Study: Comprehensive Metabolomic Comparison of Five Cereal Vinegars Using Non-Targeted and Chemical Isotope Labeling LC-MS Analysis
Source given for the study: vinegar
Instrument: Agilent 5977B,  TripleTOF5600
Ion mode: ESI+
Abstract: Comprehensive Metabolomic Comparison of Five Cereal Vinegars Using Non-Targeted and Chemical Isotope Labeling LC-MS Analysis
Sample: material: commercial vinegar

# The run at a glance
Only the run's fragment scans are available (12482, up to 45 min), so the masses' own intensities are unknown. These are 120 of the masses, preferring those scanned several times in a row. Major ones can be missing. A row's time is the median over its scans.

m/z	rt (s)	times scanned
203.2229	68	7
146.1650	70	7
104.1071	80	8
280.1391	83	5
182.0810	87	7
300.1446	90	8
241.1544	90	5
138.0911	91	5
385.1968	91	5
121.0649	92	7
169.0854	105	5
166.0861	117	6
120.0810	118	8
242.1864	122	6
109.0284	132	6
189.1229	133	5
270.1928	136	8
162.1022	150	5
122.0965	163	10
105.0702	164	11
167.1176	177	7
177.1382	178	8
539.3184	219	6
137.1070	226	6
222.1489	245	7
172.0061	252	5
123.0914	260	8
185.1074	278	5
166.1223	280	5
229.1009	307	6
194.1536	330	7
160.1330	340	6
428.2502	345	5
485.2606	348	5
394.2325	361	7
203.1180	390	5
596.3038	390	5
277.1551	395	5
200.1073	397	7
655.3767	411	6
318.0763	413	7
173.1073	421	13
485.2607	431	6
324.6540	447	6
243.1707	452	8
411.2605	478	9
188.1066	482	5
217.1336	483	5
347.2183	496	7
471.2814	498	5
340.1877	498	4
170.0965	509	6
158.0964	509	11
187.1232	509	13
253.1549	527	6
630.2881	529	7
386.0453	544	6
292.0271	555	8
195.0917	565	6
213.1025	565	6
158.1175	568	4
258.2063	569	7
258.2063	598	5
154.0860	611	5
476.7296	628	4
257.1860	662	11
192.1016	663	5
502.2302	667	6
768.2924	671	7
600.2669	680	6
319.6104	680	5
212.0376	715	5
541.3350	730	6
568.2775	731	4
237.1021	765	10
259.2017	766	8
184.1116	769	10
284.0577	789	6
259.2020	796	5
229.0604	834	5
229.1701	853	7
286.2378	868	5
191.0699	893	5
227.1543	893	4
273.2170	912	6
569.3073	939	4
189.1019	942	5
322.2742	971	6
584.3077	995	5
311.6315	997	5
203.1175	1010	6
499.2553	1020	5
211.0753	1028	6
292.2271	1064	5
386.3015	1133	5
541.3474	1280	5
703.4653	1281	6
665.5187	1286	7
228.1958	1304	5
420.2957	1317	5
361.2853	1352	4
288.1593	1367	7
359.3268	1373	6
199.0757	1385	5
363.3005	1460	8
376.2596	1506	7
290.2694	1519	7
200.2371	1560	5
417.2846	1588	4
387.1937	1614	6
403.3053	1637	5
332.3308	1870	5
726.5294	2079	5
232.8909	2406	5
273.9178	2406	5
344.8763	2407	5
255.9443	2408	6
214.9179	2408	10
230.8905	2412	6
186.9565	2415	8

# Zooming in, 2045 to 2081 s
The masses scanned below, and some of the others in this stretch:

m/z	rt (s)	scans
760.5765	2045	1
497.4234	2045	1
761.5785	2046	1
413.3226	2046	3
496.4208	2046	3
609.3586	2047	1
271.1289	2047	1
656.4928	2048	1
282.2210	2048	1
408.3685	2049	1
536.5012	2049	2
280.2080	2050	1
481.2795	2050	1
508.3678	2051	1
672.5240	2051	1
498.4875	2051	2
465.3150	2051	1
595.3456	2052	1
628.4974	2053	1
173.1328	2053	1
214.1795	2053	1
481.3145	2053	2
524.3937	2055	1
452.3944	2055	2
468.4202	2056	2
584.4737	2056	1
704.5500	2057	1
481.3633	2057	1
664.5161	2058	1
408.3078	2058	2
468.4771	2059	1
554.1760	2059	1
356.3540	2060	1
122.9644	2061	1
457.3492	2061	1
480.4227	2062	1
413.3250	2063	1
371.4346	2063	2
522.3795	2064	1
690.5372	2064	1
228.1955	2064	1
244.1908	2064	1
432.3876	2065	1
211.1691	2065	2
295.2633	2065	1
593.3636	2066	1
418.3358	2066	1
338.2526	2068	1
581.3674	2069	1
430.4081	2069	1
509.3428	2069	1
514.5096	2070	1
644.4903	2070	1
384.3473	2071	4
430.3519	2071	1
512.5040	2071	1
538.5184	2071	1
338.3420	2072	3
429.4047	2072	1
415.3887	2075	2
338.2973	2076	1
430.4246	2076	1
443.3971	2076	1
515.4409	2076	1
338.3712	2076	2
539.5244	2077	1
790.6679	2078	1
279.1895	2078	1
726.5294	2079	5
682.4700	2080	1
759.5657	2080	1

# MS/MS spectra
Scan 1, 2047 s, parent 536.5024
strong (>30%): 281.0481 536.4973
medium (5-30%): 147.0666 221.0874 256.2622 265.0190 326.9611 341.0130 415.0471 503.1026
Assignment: Likely siloxane background ion.

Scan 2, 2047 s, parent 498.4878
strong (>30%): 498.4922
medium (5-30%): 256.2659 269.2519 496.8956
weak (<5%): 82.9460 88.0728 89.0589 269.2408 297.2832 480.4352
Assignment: Tentative composition C31H64NO3+.

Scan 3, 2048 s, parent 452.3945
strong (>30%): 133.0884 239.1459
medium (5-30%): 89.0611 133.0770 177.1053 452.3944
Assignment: Tentative composition C24H54NO6+. A better scan would help confirm this. Much of the strong signal is not assigned to this ion.

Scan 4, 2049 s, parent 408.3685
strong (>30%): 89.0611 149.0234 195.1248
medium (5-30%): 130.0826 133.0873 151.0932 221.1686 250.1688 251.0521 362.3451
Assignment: Tentative composition C22H50NO5+. A better scan would help confirm this.

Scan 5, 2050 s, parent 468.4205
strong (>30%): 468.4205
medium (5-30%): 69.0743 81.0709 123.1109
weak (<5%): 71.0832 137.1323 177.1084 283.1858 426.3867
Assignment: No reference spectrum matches. No confident formula. Fragments with one fitting formula: 137.1323 C10H17+, 81.0709 C6H9+.

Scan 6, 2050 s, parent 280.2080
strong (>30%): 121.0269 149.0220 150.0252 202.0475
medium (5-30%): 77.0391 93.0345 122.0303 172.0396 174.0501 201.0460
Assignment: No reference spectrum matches. No confident formula. Fragments with one fitting formula: 77.0391 C6H5+.

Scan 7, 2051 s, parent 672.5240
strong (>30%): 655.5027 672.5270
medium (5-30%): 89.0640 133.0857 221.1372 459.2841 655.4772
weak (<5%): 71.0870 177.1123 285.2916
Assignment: Likely formula C34H70O11 ([M+NH4]+, ion C34H74NO11+).
Peaks: 133.0857 C6H13O3+ | 177.1123 C8H17O4+ | 459.2841 C20H43O11+ | 655.5027 C34H71O11+ (loss of NH3) | 672.5270 precursor
Candidates for C34H70O11 [M+NH4]+, with the chance of each: CCCCCCCCCCCCCCOCCOCCOCCOCCOCCOCCOCCOCCOCCOCCO 36% | not listed 64%

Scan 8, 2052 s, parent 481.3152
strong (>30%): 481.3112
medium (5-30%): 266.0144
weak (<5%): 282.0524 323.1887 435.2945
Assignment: Tentative composition C25H46NaO7+. Another ion of the same compound would help confirm this.

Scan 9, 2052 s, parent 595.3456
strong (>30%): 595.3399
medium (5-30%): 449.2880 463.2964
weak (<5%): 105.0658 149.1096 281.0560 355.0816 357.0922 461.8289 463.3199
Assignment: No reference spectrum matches. No confident formula. Losses from the precursor: C6H10O4 to 449.2880. Fragments with one fitting formula: 105.0658 C3H9N2O2+.

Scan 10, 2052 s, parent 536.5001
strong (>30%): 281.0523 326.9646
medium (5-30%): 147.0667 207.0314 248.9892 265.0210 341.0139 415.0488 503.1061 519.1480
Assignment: Likely siloxane background ion.

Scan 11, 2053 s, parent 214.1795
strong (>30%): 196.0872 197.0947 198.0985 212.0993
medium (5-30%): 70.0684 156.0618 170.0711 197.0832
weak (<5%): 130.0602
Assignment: Tentative composition C12H24NO2+. Much of the strong signal is not assigned to this ion.

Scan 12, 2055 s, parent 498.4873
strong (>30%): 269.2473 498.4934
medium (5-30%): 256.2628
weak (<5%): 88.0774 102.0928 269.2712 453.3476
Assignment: Tentative composition C31H64NO3+. A better scan would help confirm this.
Peaks: 102.0928 C5H12NO+ | 256.2628 C16H34NO+ | 269.2473 C17H33O2+ | 498.4934 precursor

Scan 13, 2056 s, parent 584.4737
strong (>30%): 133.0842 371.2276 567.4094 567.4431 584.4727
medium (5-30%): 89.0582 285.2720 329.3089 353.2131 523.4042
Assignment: Tentative composition C30H66NO9+. A better scan would help confirm this.

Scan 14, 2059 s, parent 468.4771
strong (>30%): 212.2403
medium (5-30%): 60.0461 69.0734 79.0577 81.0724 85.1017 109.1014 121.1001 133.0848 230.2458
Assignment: Ion formula C30H62NO2+; adduct and structure open. A better scan would help confirm this.

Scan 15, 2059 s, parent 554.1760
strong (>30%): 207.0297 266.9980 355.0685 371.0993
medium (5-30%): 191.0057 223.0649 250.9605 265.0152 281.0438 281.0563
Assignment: Likely siloxane background ion.

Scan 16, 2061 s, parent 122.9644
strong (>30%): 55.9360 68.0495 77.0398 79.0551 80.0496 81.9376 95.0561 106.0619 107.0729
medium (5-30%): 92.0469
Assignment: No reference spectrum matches. No confident formula.

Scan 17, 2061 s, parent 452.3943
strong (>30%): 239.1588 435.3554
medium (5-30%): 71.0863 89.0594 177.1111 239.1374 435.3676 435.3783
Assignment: Tentative composition C24H54NO6+.

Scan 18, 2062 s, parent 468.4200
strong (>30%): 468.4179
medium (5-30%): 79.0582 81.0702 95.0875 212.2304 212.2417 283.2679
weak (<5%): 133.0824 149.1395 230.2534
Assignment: Tentative composition C32H54NO+.

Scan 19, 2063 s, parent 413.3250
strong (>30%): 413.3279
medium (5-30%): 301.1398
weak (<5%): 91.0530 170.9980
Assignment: Tentative composition C22H46NaO5+. Another ion of the same compound would help confirm this.

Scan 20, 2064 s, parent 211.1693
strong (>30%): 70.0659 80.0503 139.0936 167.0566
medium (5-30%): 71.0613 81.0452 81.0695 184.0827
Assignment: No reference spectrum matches. No confident formula. Fragments with one fitting formula: 81.0695 C6H9+.

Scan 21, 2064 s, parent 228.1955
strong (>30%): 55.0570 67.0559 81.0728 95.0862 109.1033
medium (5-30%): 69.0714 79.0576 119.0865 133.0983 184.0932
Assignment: Ion formula C13H26NO2+; adduct and structure open. A better scan would help confirm this. Much of the strong signal is not assigned to this ion.

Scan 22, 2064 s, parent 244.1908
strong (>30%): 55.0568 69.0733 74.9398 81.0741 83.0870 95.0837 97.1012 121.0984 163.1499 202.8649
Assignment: Ion formula C13H26NO3+; adduct and structure open. Much of the strong signal is not assigned to this ion.

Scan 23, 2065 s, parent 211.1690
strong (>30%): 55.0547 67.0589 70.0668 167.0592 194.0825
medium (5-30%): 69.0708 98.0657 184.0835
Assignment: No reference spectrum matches. No confident formula. Fragments with one fitting formula: 69.0708 C5H9+, 55.0547 C4H7+.

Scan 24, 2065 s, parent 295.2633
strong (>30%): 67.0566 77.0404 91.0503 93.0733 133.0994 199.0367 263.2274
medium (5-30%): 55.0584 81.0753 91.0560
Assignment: Tentative composition C19H35O2+. A better scan would help confirm this. Much of the strong signal is not assigned to this ion.

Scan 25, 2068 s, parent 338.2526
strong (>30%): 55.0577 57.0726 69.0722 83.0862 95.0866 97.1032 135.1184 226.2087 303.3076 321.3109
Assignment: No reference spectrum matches. No confident formula. Fragments with one fitting formula: 135.1184 C10H15+, 95.0866 C7H11+, 83.0862 C6H11+.

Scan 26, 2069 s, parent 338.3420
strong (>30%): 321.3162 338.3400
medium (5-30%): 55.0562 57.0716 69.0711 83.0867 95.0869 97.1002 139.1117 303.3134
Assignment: Ion formula C22H44NO+; adduct and structure open. A better scan would help confirm this.

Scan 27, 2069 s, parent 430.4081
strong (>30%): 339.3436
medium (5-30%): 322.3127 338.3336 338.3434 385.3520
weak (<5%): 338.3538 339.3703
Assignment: Ion formula C25H53N2O3+; adduct and structure open. What was isolated is the M+1 isotope of that ion.

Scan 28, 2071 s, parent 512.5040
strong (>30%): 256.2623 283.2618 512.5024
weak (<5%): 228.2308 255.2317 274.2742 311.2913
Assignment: Tentative composition C32H66NO3+. This spectrum alone may not be enough to confirm it.

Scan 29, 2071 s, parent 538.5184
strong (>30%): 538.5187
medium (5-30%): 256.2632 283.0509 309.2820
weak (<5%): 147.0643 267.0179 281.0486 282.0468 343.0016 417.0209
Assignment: Tentative composition C34H68NO3+. A better scan would help confirm this.

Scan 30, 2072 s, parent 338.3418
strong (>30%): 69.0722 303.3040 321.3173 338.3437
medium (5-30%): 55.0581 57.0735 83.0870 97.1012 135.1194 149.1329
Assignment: Ion formula C22H44NO+; adduct and structure open. A better scan would help confirm this.

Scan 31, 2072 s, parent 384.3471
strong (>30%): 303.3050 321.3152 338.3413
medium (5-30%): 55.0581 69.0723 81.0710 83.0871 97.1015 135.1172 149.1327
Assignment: Likely formula C23H45NO3 ([M+H]+, ion C23H46NO3+).
Peaks: 81.0710 C6H9+ | 97.1015 C7H13+ | 135.1172 C10H15+ | 149.1327 C11H17+ | 303.3050 C22H39+ | 321.3152 C22H41O+ (loss of CH5NO2) | 338.3413 C22H44NO+ (loss of CH2O2)

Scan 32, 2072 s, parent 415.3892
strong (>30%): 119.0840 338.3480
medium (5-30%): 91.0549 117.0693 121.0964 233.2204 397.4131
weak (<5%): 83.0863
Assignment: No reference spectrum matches. No confident formula. Fragments with one fitting formula: 121.0964 C4H13N2O2+, 91.0549 C7H7+.

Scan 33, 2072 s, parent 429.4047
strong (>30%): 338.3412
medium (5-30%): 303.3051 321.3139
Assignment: Ion formula C25H53N2O3+; adduct and structure open.
Peaks: 303.3051 C22H39+ | 321.3139 C22H41O+ | 338.3412 C22H44NO+ (loss of C3H9NO2)

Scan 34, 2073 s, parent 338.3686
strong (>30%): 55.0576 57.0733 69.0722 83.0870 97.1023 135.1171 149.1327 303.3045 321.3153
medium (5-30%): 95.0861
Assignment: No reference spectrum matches. No confident formula. Fragments with one fitting formula: 135.1171 C10H15+, 97.1023 C7H13+, 95.0861 C7H11+.

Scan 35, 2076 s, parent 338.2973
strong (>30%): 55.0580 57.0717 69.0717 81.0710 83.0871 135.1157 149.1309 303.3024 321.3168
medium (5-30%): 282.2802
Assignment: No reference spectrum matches. No confident formula. Fragments with one fitting formula: 81.0710 C6H9+.

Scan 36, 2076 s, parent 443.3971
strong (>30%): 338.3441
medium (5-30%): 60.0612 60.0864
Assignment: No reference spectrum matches. Ranked ion formulas (unconfirmed): C29H51N2O+, score 0.25.

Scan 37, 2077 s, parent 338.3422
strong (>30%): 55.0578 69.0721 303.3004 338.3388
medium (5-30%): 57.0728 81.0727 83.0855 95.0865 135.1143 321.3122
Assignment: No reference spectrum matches. No confident formula. Fragments with one fitting formula: 95.0865 C7H11+, 83.0855 C6H11+.

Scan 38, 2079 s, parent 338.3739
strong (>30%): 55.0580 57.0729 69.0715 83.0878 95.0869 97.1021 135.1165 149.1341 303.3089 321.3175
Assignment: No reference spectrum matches. No confident formula. Fragments with one fitting formula: 97.1021 C7H13+, 95.0869 C7H11+.

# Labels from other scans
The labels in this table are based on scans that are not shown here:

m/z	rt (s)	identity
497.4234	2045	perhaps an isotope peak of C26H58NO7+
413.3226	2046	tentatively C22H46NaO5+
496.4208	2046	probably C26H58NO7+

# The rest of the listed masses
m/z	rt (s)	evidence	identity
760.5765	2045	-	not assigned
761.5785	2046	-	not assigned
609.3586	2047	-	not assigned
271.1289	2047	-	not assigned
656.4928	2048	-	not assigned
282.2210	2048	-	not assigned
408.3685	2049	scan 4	tentatively C22H50NO5+
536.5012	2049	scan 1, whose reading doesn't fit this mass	not assigned
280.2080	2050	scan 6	not assigned
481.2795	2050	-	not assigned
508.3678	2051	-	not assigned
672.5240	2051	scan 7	probably C34H70O11 [M+NH4]+
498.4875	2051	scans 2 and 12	tentatively C31H64NO3+
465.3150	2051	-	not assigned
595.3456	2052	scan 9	not assigned
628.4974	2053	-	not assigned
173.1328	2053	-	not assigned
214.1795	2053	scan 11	tentatively C12H24NO2+ (the spectrum may be mixed)
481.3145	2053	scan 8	tentatively C25H46NaO7+
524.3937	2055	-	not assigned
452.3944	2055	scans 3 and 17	tentatively C24H54NO6+ (the spectrum may be mixed)
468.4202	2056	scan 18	tentatively C32H54NO+
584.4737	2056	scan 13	tentatively C30H66NO9+
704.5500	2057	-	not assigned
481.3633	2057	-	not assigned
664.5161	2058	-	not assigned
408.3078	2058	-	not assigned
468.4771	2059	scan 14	probably C30H62NO2+
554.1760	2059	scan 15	probably a siloxane background ion
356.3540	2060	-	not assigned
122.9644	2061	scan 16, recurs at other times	not assigned (perhaps background, or a peak's tail)
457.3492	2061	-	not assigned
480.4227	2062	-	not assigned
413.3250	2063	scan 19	tentatively C22H46NaO5+
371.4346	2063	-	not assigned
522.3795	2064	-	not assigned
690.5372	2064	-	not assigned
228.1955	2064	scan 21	probably C13H26NO2+ (the spectrum may be mixed)
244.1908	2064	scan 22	probably C13H26NO3+ (the spectrum may be mixed)
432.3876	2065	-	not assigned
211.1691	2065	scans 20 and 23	not assigned
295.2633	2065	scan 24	tentatively C19H35O2+ (the spectrum may be mixed)
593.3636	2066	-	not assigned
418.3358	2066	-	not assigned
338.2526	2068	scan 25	not assigned
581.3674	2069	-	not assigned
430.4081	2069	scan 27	perhaps an isotope peak of C25H53N2O3+
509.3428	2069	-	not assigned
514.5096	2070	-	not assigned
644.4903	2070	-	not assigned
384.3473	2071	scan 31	probably C23H45NO3 [M+H]+
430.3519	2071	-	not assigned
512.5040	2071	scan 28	tentatively C32H66NO3+
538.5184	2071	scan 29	tentatively C34H68NO3+
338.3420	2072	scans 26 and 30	probably C22H44NO+
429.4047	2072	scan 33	C25H53N2O3+
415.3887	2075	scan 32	not assigned
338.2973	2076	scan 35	not assigned
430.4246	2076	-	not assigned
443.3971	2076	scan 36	not assigned
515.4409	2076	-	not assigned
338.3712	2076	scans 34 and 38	not assigned
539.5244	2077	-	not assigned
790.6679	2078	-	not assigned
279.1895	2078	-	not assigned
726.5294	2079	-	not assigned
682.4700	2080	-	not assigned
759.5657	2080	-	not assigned